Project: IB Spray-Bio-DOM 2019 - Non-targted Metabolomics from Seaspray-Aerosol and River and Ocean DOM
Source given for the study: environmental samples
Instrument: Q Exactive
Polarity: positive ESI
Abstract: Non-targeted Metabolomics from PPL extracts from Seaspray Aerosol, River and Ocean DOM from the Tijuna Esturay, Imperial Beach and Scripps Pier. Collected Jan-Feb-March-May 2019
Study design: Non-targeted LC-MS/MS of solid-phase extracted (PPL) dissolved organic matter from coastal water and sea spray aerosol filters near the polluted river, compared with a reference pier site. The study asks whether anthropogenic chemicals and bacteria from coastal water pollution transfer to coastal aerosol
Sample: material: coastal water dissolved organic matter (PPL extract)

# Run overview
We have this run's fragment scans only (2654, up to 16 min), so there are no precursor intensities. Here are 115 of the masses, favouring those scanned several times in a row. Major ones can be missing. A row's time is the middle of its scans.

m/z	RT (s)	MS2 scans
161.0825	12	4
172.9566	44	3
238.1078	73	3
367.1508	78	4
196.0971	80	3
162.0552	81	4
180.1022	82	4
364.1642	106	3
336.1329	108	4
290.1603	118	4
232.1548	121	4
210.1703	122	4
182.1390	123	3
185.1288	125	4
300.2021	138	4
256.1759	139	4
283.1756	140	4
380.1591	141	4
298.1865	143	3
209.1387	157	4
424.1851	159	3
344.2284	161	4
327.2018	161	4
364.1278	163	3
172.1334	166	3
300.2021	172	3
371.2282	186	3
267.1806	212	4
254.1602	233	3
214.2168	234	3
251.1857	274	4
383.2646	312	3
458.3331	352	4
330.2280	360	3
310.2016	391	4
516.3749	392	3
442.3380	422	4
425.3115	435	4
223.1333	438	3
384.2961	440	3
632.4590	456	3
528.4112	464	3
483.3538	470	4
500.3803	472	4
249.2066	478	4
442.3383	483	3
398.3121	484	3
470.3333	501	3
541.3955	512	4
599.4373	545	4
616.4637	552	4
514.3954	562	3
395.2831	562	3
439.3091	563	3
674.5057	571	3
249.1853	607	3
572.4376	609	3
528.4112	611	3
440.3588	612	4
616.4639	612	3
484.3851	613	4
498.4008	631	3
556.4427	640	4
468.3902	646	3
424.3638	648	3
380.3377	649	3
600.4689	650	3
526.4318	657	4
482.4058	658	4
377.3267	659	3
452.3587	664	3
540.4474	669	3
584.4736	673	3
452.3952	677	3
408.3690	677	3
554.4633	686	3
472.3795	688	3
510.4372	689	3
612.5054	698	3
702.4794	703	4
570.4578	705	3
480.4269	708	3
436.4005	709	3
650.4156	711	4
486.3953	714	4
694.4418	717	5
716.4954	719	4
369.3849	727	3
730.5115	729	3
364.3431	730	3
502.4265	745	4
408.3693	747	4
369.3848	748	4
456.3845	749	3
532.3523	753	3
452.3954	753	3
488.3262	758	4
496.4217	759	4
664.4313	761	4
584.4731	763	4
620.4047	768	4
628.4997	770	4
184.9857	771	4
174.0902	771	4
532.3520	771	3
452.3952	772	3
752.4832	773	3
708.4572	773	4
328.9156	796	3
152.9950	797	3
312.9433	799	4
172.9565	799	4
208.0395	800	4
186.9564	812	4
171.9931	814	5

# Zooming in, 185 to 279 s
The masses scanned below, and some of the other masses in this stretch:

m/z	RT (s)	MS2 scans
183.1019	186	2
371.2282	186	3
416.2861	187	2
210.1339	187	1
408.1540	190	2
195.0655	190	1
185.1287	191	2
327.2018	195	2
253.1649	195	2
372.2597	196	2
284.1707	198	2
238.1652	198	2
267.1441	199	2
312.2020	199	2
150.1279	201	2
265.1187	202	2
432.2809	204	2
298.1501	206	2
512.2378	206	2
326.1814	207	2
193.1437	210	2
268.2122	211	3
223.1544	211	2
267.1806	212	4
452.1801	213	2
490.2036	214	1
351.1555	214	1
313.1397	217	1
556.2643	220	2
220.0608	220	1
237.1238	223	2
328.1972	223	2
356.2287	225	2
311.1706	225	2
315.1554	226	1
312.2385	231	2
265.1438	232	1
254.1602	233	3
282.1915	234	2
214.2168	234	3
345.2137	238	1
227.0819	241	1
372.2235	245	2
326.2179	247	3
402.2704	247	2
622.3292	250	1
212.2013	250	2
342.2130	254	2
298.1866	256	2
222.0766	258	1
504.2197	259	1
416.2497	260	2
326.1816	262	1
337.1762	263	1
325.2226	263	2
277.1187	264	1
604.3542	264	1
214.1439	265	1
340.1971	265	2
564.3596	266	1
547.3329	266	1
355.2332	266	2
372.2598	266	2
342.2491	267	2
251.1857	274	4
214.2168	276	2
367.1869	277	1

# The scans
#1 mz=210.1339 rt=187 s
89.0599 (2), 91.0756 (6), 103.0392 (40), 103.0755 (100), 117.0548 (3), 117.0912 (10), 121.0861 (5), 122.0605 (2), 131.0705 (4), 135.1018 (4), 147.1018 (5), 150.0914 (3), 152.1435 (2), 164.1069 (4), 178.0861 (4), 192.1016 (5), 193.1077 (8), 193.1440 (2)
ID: Likely formula C8H16O5 ([M+NH4]+, ion C8H20NO5+). Estimated probability 0.94.
Fragment ions:
- 193.1077: C8H17O5+ (NH3 lost)
- 147.1018: C7H15O3+ (CH5NO2 lost)
- 135.1018: C6H15O3+ (C2H5NO2 lost)
- 121.0861: C5H13O3+ (C3H7NO2 lost)
- 117.0912: C6H13O2+ (C2H7NO3 lost)
- 103.0755: C5H11O2+ (C3H9NO3 lost)
- 103.0392: C4H7O3+
- 91.0756: C4H11O2+ (C4H9NO3 lost)

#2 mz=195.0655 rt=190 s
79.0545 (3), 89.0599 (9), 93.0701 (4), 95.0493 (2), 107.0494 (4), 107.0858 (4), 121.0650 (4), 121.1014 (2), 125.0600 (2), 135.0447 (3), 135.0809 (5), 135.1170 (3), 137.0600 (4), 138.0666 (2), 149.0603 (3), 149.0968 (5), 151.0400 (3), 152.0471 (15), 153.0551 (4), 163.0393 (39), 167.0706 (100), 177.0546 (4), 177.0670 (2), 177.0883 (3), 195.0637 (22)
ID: Ion formula C10H11O4+; adduct and structure open. Estimated probability 1.00.
Fragment ions:
- 195.0637: C10H11O4+ precursor
- 177.0546: C10H9O3+ (H2O lost)
- 167.0706: C9H11O3+ (CO lost)
- 163.0393: C9H7O3+ (CH4O lost)
- 152.0471: C8H8O3+•
- 137.0600: C8H9O2+ (C2H2O2 lost)
- 107.0494: C7H7O+ (C3H4O3 lost)

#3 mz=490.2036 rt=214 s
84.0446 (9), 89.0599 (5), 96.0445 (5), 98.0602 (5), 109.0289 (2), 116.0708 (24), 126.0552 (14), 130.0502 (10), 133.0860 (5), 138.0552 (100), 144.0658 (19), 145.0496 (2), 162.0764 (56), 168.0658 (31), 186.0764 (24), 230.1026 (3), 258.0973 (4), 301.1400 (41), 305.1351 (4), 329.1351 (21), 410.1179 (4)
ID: Likely formula C20H31N3O11 ([M+H]+, ion C20H32N3O11+). Estimated probability 0.90. Likely class: Carboxylic acids and derivatives.
Fragment ions:
- 329.1351: C14H21N2O7+ (C6H11NO4 lost)
- 305.1351: C12H21N2O7+ (C8H11NO4 lost)
- 301.1400: C13H21N2O6+ (C7H11NO5 lost)
- 258.0973: C11H16NO6+
- 186.0764: C8H12NO4+
- 168.0658: C8H10NO3+
- 162.0764: C6H12NO4+
- 144.0658: C6H10NO3+
- 138.0552: C7H8NO2+
- 133.0860: C6H13O3+
- 130.0502: C5H8NO3+
- 126.0552: C6H8NO2+
- 116.0708: C5H10NO2+
- 98.0602: C5H8NO+
- 96.0445: C5H6NO+
- 89.0599: C4H9O2+
- 84.0446: C4H6NO+
Ranked candidates for C20H31N3O11 [M+H]+:
- 0.13 COC(=O)CCC(NC(=O)C(C)NC(=O)C(C)OC1C(O)C2COC(O2)C1NC(C)=O)C(=O)O (in silico)
- 0.87 other

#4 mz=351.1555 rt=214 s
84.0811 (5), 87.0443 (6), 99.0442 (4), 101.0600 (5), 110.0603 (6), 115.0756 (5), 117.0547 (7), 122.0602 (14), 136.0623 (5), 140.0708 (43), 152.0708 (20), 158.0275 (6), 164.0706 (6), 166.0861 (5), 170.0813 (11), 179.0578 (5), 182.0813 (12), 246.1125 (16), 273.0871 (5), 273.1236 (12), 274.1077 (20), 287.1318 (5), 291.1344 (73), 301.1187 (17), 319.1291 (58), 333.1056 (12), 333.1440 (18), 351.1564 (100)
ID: Ion formula C17H23N2O6+; adduct and structure open. Estimated probability 0.99.
Fragment ions:
- 351.1564: C17H23N2O6+ precursor
- 319.1291: C16H19N2O5+ (CH4O lost)
- 301.1187: C16H17N2O4+
- 291.1344: C15H19N2O4+ (C2H4O2 lost)
- 274.1077: C15H16NO4+ (C2H7NO2 lost)
- 273.1236: C15H17N2O3+ (C2H6O3 lost)
- 273.0871: C14H13N2O4+
- 246.1125: C14H16NO3+ (C3H7NO3 lost)
- 182.0813: C9H12NO3+ (C8H11NO3 lost)
- 170.0813: C8H12NO3+ (C9H11NO3 lost)
- 166.0861: C9H12NO2+ (C8H11NO4 lost)
- 164.0706: C9H10NO2+ (C8H13NO4 lost)
- 152.0708: C8H10NO2+ (C9H13NO4 lost)
- 140.0708: C7H10NO2+
- 122.0602: C7H8NO+
- 117.0547: C5H9O3+
- 115.0756: C6H11O2+
- 110.0603: C6H8NO+
- 101.0600: C5H9O2+
- 99.0442: C5H7O2+
- 87.0443: C4H7O2+
- 84.0811: C5H10N+

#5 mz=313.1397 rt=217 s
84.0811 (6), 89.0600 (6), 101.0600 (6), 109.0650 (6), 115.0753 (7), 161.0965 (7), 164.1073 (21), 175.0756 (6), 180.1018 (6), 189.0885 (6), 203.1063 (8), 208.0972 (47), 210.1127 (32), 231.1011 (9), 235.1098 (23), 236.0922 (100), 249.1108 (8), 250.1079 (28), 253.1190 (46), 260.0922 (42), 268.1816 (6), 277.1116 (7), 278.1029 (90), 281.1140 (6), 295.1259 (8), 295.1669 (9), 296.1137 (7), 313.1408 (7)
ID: Ion formula C14H21N2O6+; adduct and structure open. Estimated probability 0.99. Likely class: Carboxylic acids and derivatives.
Fragment ions:
- 313.1408: C14H21N2O6+ precursor
- 296.1137: C14H18NO6+ (NH3 lost)
- 281.1140: C13H17N2O5+ (CH4O lost)
- 278.1029: C14H16NO5+ (H2O + NH3 lost)
- 260.0922: C14H14NO4+ (2 H2O + NH3 lost)
- 253.1190: C12H17N2O4+ (C2H4O2 lost)
- 250.1079: C13H16NO4+ (CH5NO2 lost)
- 236.0922: C12H14NO4+ (C2H7NO2 lost)
- 210.1127: C11H16NO3+ (C3H5NO3 lost)
- 208.0972: C11H14NO3+ (C3H7NO3 lost)
- 203.1063: C13H15O2+ (CH6N2O4 lost)
- 180.1018: C10H14NO2+ (C4H7NO4 lost)
- 175.0756: C11H11O2+ (C3H10N2O4 lost)
- 164.1073: C10H14NO+ (C4H7NO5 lost)
- 161.0965: C11H13O+ (C3H8N2O5 lost)
- 115.0753: C6H11O2+ (C8H10N2O4 lost)
- 109.0650: C7H9O+
- 101.0600: C5H9O2+
- 89.0600: C4H9O2+
- 84.0811: C5H10N+

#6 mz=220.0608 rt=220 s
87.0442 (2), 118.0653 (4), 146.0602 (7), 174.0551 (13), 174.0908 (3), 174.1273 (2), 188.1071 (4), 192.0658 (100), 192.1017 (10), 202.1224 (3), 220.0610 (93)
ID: Likely formula C11H9NO4 ([M+H]+, ion C11H10NO4+). Estimated probability 0.96.
Fragment ions:
- 220.0610: C11H10NO4+ precursor
- 192.0658: C10H10NO3+ (CO lost)
- 174.0551: C10H8NO2+ (CH2O2 lost)
- 146.0602: C9H8NO+ (C2H2O3 lost)
Ranked candidates for C11H9NO4 [M+H]+:
- 0.42 4-hydroxy-8-methoxyquinoline-2-carboxylic acid, COc1cccc2c(O)cc(C(=O)O)nc12
- 0.04 COc1cc(C(=O)O)nc2c(O)cccc12
- 0.04 7-Methoxy-4-oxo-1,4-dihydroquinoline-2-carboxylic acid, COc1ccc2c(=O)cc(C(=O)O)[nH]c2c1
- 0.03 6-Methoxykynurenic acid, COc1ccc2[nH]c(C(=O)O)cc(=O)c2c1
- 0.47 other

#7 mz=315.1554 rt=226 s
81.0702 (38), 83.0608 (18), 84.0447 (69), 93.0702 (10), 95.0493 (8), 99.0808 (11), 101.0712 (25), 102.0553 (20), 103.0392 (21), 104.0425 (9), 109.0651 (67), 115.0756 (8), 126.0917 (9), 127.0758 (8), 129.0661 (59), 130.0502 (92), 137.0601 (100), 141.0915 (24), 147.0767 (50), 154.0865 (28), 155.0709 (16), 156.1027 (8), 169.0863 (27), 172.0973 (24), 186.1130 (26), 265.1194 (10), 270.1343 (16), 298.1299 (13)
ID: Likely formula C14H22N2O6 ([M+H]+, ion C14H23N2O6+). Estimated probability 0.94. Likely class: Carboxylic acids and derivatives.
Fragment ions:
- 298.1299: C14H20NO6+ (NH3 lost)
- 270.1343: C13H20NO5+ (CH3NO lost)
- 265.1194: C13H17N2O4+
- 186.1130: C9H16NO3+ (C5H7NO3 lost)
- 172.0973: C8H14NO3+ (C6H9NO3 lost)
- 169.0863: C9H13O3+ (C5H10N2O3 lost)
- 156.1027: C8H14NO2+ (C6H9NO4 lost)
- 155.0709: C8H11O3+ (C6H12N2O3 lost)
- 154.0865: C8H12NO2+ (C6H11NO4 lost)
- 147.0767: C5H11N2O3+ (C9H12O3 lost)
- 141.0915: C8H13O2+ (C6H10N2O4 lost)
- 137.0601: C8H9O2+ (C6H14N2O4 lost)
- 130.0502: C5H8NO3+ (C9H15NO3 lost)
- 129.0661: C5H9N2O2+ (C9H14O4 lost)
- 127.0758: C7H11O2+ (C7H12N2O4 lost)
- 126.0917: C7H12NO+ (C7H11NO5 lost)
- 115.0756: C6H11O2+
- 109.0651: C7H9O+
- 103.0392: C4H7O3+
- 102.0553: C4H8NO2+
- 101.0712: C4H9N2O+
- 99.0808: C6H11O+
- 95.0493: C6H7O+
- 93.0702: C7H9+
- 84.0447: C4H6NO+
- 83.0608: C4H7N2+
- 81.0702: C6H9+

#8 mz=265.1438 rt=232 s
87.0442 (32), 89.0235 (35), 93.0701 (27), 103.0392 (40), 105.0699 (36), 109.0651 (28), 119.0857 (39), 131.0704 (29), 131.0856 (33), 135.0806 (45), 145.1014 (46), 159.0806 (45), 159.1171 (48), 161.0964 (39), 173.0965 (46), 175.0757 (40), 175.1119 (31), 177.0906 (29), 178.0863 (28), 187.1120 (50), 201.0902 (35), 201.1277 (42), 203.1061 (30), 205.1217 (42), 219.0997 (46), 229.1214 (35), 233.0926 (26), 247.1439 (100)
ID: Likely formula C15H20O4 ([M+H]+, ion C15H21O4+). Estimated probability 0.92.
Fragment ions:
- 203.1061: C13H15O2+ (C2H6O2 lost)
- 201.1277: C14H17O+ (CH2O2 + H2O lost)
- 187.1120: C13H15O+ (C2H6O3 lost)
- 177.0906: C11H13O2+ (C4H8O2 lost)
- 175.1119: C12H15O+ (C3H6O3 lost)
- 175.0757: C11H11O2+ (C4H10O2 lost)
- 173.0965: C12H13O+ (C3H8O3 lost)
- 161.0964: C11H13O+ (C4H8O3 lost)
- 159.1171: C12H15+ (C3H6O4 lost)
- 159.0806: C11H11O+ (C4H10O3 lost)
- 145.1014: C11H13+ (C4H8O4 lost)
- 135.0806: C9H11O+ (C6H10O3 lost)
- 131.0856: C10H11+ (C5H10O4 lost)
- 131.0704: C6H11O3+ (C9H10O lost)
- 119.0857: C9H11+ (C6H10O4 lost)
- 109.0651: C7H9O+ (C8H12O3 lost)
- 105.0699: C8H9+ (C7H12O4 lost)
- 103.0392: C4H7O3+ (C11H14O lost)
- 93.0701: C7H9+ (C8H12O4 lost)
- 89.0235: C3H5O3+ (C12H16O lost)
- 87.0442: C4H7O2+ (C11H14O2 lost)

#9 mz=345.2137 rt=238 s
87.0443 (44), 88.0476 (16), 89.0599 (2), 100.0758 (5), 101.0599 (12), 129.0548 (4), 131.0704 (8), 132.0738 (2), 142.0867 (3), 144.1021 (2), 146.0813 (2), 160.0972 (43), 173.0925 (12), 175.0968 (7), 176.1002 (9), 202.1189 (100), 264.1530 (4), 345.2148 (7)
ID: Ion formula C15H29N4O5+; adduct and structure open. Estimated probability 0.93.
Fragment ions:
- 345.2148: C15H29N4O5+ precursor
- 202.1189: C8H16N3O3+ (C7H13NO2 lost)
- 175.0968: C8H15O4+ (C7H14N4O lost)
- 173.0925: C7H13N2O3+ (C8H16N2O2 lost)
- 160.0972: C7H14NO3+ (C8H15N3O2 lost)
- 131.0704: C6H11O3+
- 101.0599: C5H9O2+
- 100.0758: C5H10NO+
- 87.0443: C4H7O2+

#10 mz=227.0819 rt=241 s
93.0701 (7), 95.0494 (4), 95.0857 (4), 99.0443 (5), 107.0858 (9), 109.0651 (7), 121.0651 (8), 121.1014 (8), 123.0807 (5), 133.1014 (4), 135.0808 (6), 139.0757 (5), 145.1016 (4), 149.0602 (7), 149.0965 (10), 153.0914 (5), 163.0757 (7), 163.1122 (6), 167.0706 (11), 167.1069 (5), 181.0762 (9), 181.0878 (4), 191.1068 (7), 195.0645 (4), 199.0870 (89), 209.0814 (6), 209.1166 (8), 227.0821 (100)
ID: Likely formula C13H10N2O2 ([M+H]+, ion C13H11N2O2+). Estimated probability 0.98.
Fragment ions:
- 227.0821: C13H11N2O2+ precursor
- 199.0870: C12H11N2O+ (CO lost)
- 181.0762: C12H9N2+ (CH2O2 lost)
- 149.0602: C9H9O2+ (C4H2N2 lost)
- 99.0443: C5H7O2+ (C8H4N2 lost)
- 95.0494: C6H7O+ (C7H4N2O lost)

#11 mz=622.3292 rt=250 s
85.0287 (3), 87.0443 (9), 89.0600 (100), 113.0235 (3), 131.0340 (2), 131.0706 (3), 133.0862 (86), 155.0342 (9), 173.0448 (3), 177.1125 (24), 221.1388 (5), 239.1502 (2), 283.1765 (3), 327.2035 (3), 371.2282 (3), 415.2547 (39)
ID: Low-mass fragments fit 155.0342 C7H7O4+, 133.0862 C6H13O3+, 89.0600 C4H9O2+, 87.0443 C4H7O2+. Possible markers: 133.0862 (polyethylene glycol unit), 89.0600 (polyethylene glycol unit).

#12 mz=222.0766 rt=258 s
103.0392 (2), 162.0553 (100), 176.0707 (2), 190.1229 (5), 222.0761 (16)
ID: Likely formula C11H11NO4 ([M+H]+, ion C11H12NO4+). Estimated probability 0.94. Likely class: Indoles and derivatives.
Fragment ions:
- 222.0761: C11H12NO4+ precursor
- 162.0553: C9H8NO2+ (C2H4O2 lost)
Ranked candidates for C11H11NO4 [M+H]+:
- 0.11 Methyl 5-hydroxyoxindole-3-acetate, COC(=O)CC1C(=O)Nc2ccc(O)cc21
- 0.05 3,5-dihydroxy-3-(2-oxopropyl)-1H-indol-2-one, CC(=O)CC1(O)C(=O)Nc2ccc(O)cc21
- 0.84 other

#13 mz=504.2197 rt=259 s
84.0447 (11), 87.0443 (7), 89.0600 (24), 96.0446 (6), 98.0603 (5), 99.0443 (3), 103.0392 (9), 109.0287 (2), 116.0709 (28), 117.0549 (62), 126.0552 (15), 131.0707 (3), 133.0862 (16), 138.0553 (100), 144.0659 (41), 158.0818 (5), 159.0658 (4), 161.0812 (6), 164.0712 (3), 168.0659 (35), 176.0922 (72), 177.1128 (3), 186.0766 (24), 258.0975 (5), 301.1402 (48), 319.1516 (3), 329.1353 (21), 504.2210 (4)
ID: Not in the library, but it fragments like (anNAM)-Ae (CC(=O)NC1C2OCC(O2)C(O)C1OC(C)C(=O)NC(C)C(=O)NC(CCC(=O)O)C(=O)O) offset by +28.0313 = +C2H4. So [M+H]+ of C21H33N3O11. Treat the relationship as a lead only.
Fragment ions:
- 504.2210: C21H34N3O11+ precursor
- 329.1353: C14H21N2O7+ (C7H13NO4 lost)
- 301.1402: C13H21N2O6+
- 258.0975: C11H16NO6+
- 186.0766: C8H12NO4+
- 176.0922: C7H14NO4+
- 168.0659: C8H10NO3+
- 158.0818: C7H12NO3+
- 144.0659: C6H10NO3+
- 138.0553: C7H8NO2+
- 126.0552: C6H8NO2+
- 116.0709: C5H10NO2+
- 98.0603: C5H8NO+

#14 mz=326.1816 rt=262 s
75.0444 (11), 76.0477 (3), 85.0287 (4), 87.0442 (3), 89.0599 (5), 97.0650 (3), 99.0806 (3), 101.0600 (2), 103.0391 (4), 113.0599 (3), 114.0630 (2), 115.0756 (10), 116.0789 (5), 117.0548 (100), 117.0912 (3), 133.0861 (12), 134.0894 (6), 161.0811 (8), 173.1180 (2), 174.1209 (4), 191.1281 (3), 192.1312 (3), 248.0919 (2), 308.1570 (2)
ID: Likely formula C13H24O8 ([M+NH4]+, ion C13H28NO8+). Estimated probability 0.94.
Fragment ions:
- 161.0811: C7H13O4+ (C6H15NO4 lost)
- 133.0861: C6H13O3+ (C7H15NO5 lost)
- 117.0548: C5H9O3+
- 115.0756: C6H11O2+
- 89.0599: C4H9O2+
- 85.0287: C4H5O2+
- 75.0444: C3H7O2+

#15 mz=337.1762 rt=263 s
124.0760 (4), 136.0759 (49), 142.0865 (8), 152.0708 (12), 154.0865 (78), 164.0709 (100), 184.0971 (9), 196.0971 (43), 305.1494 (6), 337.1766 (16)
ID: Ion formula C17H25N2O5+; adduct and structure open. Estimated probability 0.96.
Fragment ions:
- 337.1766: C17H25N2O5+ precursor
- 305.1494: C16H21N2O4+ (CH4O lost)
- 196.0971: C10H14NO3+ (C7H11NO2 lost)
- 184.0971: C9H14NO3+ (C8H11NO2 lost)
- 164.0709: C9H10NO2+ (C8H15NO3 lost)
- 154.0865: C8H12NO2+ (C9H13NO3 lost)
- 152.0708: C8H10NO2+ (C9H15NO3 lost)
- 142.0865: C7H12NO2+ (C10H13NO3 lost)
- 136.0759: C8H10NO+

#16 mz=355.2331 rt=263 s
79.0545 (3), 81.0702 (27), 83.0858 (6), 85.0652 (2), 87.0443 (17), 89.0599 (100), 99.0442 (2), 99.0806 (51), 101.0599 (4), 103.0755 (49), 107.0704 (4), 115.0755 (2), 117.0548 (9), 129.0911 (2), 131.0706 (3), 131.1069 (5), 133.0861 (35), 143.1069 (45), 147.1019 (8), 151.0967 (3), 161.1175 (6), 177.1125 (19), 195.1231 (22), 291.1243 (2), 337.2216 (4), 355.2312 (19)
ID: Likely formula C16H34O8 ([M+H]+, ion C16H35O8+). Estimated probability 0.99.
Fragment ions:
- 355.2312: C16H35O8+ precursor
- 195.1231: C8H19O5+ (C8H16O3 lost)
- 177.1125: C8H17O4+ (C8H18O4 lost)
- 161.1175: C8H17O3+ (C8H18O5 lost)
- 147.1019: C7H15O3+
- 143.1069: C8H15O2+
- 133.0861: C6H13O3+
- 131.1069: C7H15O2+
- 117.0548: C5H9O3+
- 107.0704: C4H11O3+
- 103.0755: C5H11O2+
- 99.0806: C6H11O+
- 89.0599: C4H9O2+
- 87.0443: C4H7O2+
- 83.0858: C6H11+
- 81.0702: C6H9+

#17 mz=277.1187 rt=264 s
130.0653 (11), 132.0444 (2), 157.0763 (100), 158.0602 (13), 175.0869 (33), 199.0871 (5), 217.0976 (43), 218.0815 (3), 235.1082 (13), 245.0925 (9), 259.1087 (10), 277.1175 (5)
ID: Likely formula C14H16N2O4 ([M+H]+, ion C14H17N2O4+). Estimated probability 0.89.
Fragment ions:
- 277.1175: C14H17N2O4+ precursor
- 259.1087: C14H15N2O3+ (H2O lost)
- 245.0925: C13H13N2O3+ (CH4O lost)
- 235.1082: C12H15N2O3+ (C2H2O lost)
- 217.0976: C12H13N2O2+ (C2H4O2 lost)
- 199.0871: C12H11N2O+ (C2H6O3 lost)
- 175.0869: C10H11N2O+ (C4H6O3 lost)
- 158.0602: C10H8NO+ (C4H9NO3 lost)
- 157.0763: C10H9N2+ (C4H8O4 lost)
- 130.0653: C9H8N+ (C5H9NO4 lost)
Ranked candidates for C14H16N2O4 [M+H]+:
- 0.07 COC(=O)C1CC2(O)c3ccccc3NC2N1C(C)=O
- 0.05 COC(=O)C(Cc1c(O)[nH]c2ccccc12)NC(C)=O
- 0.04 methyl 2-acetamido-3-(1-hydroxyindol-3-yl)propanoate, COC(=O)C(Cc1cn(O)c2ccccc12)NC(C)=O
- 0.84 other

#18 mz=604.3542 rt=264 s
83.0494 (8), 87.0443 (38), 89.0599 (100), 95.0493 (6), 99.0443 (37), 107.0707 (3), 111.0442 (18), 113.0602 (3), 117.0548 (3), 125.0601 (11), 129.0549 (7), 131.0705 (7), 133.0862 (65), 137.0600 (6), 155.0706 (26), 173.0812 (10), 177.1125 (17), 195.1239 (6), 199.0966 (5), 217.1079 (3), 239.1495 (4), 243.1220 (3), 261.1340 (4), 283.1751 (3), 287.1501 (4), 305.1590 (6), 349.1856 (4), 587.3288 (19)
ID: Likely formula C26H50O14 ([M+NH4]+, ion C26H54NO14+). Estimated probability 0.97.
Fragment ions:
- 587.3288: C26H51O14+ (NH3 lost)
- 287.1501: C14H23O6+
- 261.1340: C12H21O6+
- 199.0966: C10H15O4+
- 195.1239: C8H19O5+
- 177.1125: C8H17O4+
- 173.0812: C8H13O4+
- 155.0706: C8H11O3+
- 137.0600: C8H9O2+
- 133.0862: C6H13O3+
- 131.0705: C6H11O3+
- 129.0549: C6H9O3+
- 125.0601: C7H9O2+
- 111.0442: C6H7O2+
- 99.0443: C5H7O2+
- 95.0493: C6H7O+
- 89.0599: C4H9O2+
- 87.0443: C4H7O2+
- 83.0494: C5H7O+

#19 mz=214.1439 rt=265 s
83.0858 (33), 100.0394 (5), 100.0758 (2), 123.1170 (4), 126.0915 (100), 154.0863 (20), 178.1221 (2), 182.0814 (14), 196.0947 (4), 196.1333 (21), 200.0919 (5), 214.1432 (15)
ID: Ion formula C11H20NO3+; adduct and structure open. Estimated probability 1.00.
Fragment ions:
- 214.1432: C11H20NO3+ precursor
- 196.1333: C11H18NO2+ (H2O lost)
- 154.0863: C8H12NO2+ (C3H8O lost)
- 126.0915: C7H12NO+ (C4H8O2 lost)
- 123.1170: C9H15+ (C2H5NO3 lost)
- 100.0394: C4H6NO2+ (C7H14O lost)
- 83.0858: C6H11+ (C5H9NO3 lost)

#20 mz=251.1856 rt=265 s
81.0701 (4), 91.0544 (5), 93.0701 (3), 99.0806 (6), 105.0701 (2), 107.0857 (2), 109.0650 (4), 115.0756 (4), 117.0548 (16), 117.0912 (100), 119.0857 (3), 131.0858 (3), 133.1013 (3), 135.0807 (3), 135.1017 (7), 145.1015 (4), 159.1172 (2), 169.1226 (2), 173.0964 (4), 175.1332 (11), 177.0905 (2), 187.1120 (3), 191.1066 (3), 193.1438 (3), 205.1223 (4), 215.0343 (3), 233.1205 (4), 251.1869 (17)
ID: Likely formula C12H26O5 ([M+H]+, ion C12H27O5+). Estimated probability 0.97. Likely class: Organooxygen compounds.
Fragment ions:
- 251.1869: C12H27O5+ precursor
- 175.1332: C9H19O3+ (C3H8O2 lost)
- 135.1017: C6H15O3+ (C6H12O2 lost)
- 117.0912: C6H13O2+ (C6H14O3 lost)
- 117.0548: C5H9O3+
- 115.0756: C6H11O2+
- 99.0806: C6H11O+
- 91.0544: C7H7+

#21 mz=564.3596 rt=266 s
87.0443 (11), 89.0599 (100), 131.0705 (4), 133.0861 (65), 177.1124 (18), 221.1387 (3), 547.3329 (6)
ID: [M+NH4]+, C24H50O13, O(CCOCCO)CCOCCOCCOCCOCCOCCOCCOCCOCCOCCO, dodecaethylene glycol [level 2]. Belongs to Organic oxygen compounds / Organooxygen compounds.
Fragment ions:
- 547.3329: C24H51O13+ (NH3 lost)
- 221.1387: C10H21O5+
- 177.1124: C8H17O4+
- 133.0861: C6H13O3+
- 131.0705: C6H11O3+
- 89.0599: C4H9O2+
- 87.0443: C4H7O2+

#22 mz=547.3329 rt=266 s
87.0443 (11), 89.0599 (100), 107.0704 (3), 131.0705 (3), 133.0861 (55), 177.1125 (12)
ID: Appears at about the same time as scan 21, and the two masses fit one molecule, C24H50O13, as [M+NH4]+ there and [M+H]+ here. Likely dodecaethylene glycol, OCCOCCOCCOCCOCCOCCOCCOCCOCCOCCOCCOCCO (C24H50O13, [M+H]+). Estimated probability 0.84. Likely class: Organooxygen compounds.
Fragment ions:
- 177.1125: C8H17O4+
- 133.0861: C6H13O3+
- 89.0599: C4H9O2+
- 87.0443: C4H7O2+
Ranked candidates for C24H50O13 [M+H]+:
- 0.84 dodecaethylene glycol, OCCOCCOCCOCCOCCOCCOCCOCCOCCOCCOCCOCCO
- 0.16 other

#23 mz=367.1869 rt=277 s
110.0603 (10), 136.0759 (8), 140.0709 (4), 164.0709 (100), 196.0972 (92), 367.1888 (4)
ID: Ion formula C18H27N2O6+; adduct and structure open. Estimated probability 0.91.
Fragment ions:
- 367.1888: C18H27N2O6+ precursor
- 196.0972: C10H14NO3+ (C8H13NO3 lost)
- 164.0709: C9H10NO2+
- 136.0759: C8H10NO+
- 110.0603: C6H8NO+

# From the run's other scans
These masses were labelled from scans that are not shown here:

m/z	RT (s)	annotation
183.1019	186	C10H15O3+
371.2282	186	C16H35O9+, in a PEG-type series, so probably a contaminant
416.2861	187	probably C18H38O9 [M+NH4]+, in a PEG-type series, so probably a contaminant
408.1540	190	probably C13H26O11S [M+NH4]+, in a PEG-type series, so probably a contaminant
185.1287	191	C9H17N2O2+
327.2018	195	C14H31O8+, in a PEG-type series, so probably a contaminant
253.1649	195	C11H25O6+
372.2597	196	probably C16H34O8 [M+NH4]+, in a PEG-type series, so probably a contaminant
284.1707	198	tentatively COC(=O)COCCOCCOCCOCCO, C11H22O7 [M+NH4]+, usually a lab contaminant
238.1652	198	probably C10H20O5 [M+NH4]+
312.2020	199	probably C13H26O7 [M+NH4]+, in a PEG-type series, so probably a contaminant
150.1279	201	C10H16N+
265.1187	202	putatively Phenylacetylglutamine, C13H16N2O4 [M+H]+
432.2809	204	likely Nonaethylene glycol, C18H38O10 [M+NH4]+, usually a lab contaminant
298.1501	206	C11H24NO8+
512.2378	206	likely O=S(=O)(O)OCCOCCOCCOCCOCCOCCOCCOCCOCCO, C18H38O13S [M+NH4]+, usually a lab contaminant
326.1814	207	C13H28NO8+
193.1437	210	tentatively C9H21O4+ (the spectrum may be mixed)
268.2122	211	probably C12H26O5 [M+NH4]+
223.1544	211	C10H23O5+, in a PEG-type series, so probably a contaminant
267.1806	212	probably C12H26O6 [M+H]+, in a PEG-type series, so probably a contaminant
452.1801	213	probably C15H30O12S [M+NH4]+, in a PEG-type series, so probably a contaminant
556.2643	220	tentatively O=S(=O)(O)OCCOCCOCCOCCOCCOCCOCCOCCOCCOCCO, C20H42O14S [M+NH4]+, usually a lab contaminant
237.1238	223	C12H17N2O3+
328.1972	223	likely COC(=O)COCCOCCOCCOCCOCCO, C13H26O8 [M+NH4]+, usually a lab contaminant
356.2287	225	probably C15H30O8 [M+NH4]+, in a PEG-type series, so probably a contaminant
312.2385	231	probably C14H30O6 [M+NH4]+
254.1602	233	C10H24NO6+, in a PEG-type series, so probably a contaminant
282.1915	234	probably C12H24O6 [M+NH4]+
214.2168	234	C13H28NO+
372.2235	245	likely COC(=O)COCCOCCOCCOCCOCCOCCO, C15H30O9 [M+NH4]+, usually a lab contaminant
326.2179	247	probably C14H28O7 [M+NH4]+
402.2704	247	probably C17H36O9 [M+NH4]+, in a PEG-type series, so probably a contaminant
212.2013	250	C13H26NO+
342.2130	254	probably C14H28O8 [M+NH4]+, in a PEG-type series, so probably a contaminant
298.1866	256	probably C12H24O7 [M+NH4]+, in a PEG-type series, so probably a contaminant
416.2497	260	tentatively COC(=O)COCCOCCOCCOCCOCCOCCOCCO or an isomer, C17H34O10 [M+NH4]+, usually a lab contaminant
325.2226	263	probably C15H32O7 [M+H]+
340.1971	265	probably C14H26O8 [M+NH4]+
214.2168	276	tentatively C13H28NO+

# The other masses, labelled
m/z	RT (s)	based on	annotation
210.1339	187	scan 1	probably C8H16O5 [M+NH4]+
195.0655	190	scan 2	C10H11O4+
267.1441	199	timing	probably [M+H]+ of the molecule that gives 284.1707 (tentatively COC(=O)COCCOCCOCCOCCO), usually a lab contaminant
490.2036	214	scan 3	probably C20H31N3O11 [M+H]+
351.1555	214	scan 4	C17H23N2O6+
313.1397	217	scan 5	C14H21N2O6+
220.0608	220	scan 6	probably C11H9NO4 [M+H]+
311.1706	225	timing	probably [M+H]+ of the molecule that gives 328.1972 (likely COC(=O)COCCOCCOCCOCCOCCO), usually a lab contaminant
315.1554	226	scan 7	probably C14H22N2O6 [M+H]+
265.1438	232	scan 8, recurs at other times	probably C15H20O4 [M+H]+ (perhaps background, or a peak's tail)
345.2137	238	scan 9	C15H29N4O5+
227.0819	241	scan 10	probably C13H10N2O2 [M+H]+
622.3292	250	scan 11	unknown
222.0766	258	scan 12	probably C11H11NO4 [M+H]+
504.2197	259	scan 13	probably C21H33N3O11 [M+H]+
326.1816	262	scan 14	probably C13H24O8 [M+NH4]+
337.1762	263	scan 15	C17H25N2O5+
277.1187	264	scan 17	probably C14H16N2O4 [M+H]+
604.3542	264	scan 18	probably C26H50O14 [M+NH4]+
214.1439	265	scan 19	C11H20NO3+
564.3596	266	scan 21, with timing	probably [M+NH4]+ of the molecule that gives 547.3329 (likely dodecaethylene glycol), usually a lab contaminant
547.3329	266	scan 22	likely dodecaethylene glycol, C24H50O13 [M+H]+, usually a lab contaminant
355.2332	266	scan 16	probably C16H34O8 [M+H]+, in a PEG-type series, so probably a contaminant
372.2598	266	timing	probably [M+NH4]+ of the molecule that gives 355.2332 (C16H34O8), in a PEG-type series, so probably a contaminant
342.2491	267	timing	probably [M+NH4]+ of the molecule that gives 325.2226 (C15H32O7)
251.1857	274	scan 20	probably C12H26O5 [M+H]+, in a PEG-type series, so probably a contaminant
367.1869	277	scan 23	C18H27N2O6+

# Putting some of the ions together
- At 198 s, 2 masses probably come from one molecule, tentatively COC(=O)COCCOCCOCCOCCO (C11H22O7), usually a lab contaminant: 284.1707 [M+NH4]+ and 267.1441 [M+H]+.
- At 223 s, 2 masses probably come from one molecule, likely COC(=O)COCCOCCOCCOCCOCCO (C13H26O8), usually a lab contaminant: 328.1972 [M+NH4]+ and 311.1706 [M+H]+.
- At 263 s, 2 masses probably come from one molecule, C15H32O7: 325.2226 [M+H]+ and 342.2491 [M+NH4]+.
- At 266 s, 2 masses probably come from one molecule, likely dodecaethylene glycol (C24H50O13), usually a lab contaminant: 547.3329 [M+H]+ and 564.3596 [M+NH4]+.
- At 266 s, 2 masses probably come from one molecule, C16H34O8, in a PEG-type series, so probably a contaminant: 355.2332 [M+H]+ and 372.2598 [M+NH4]+.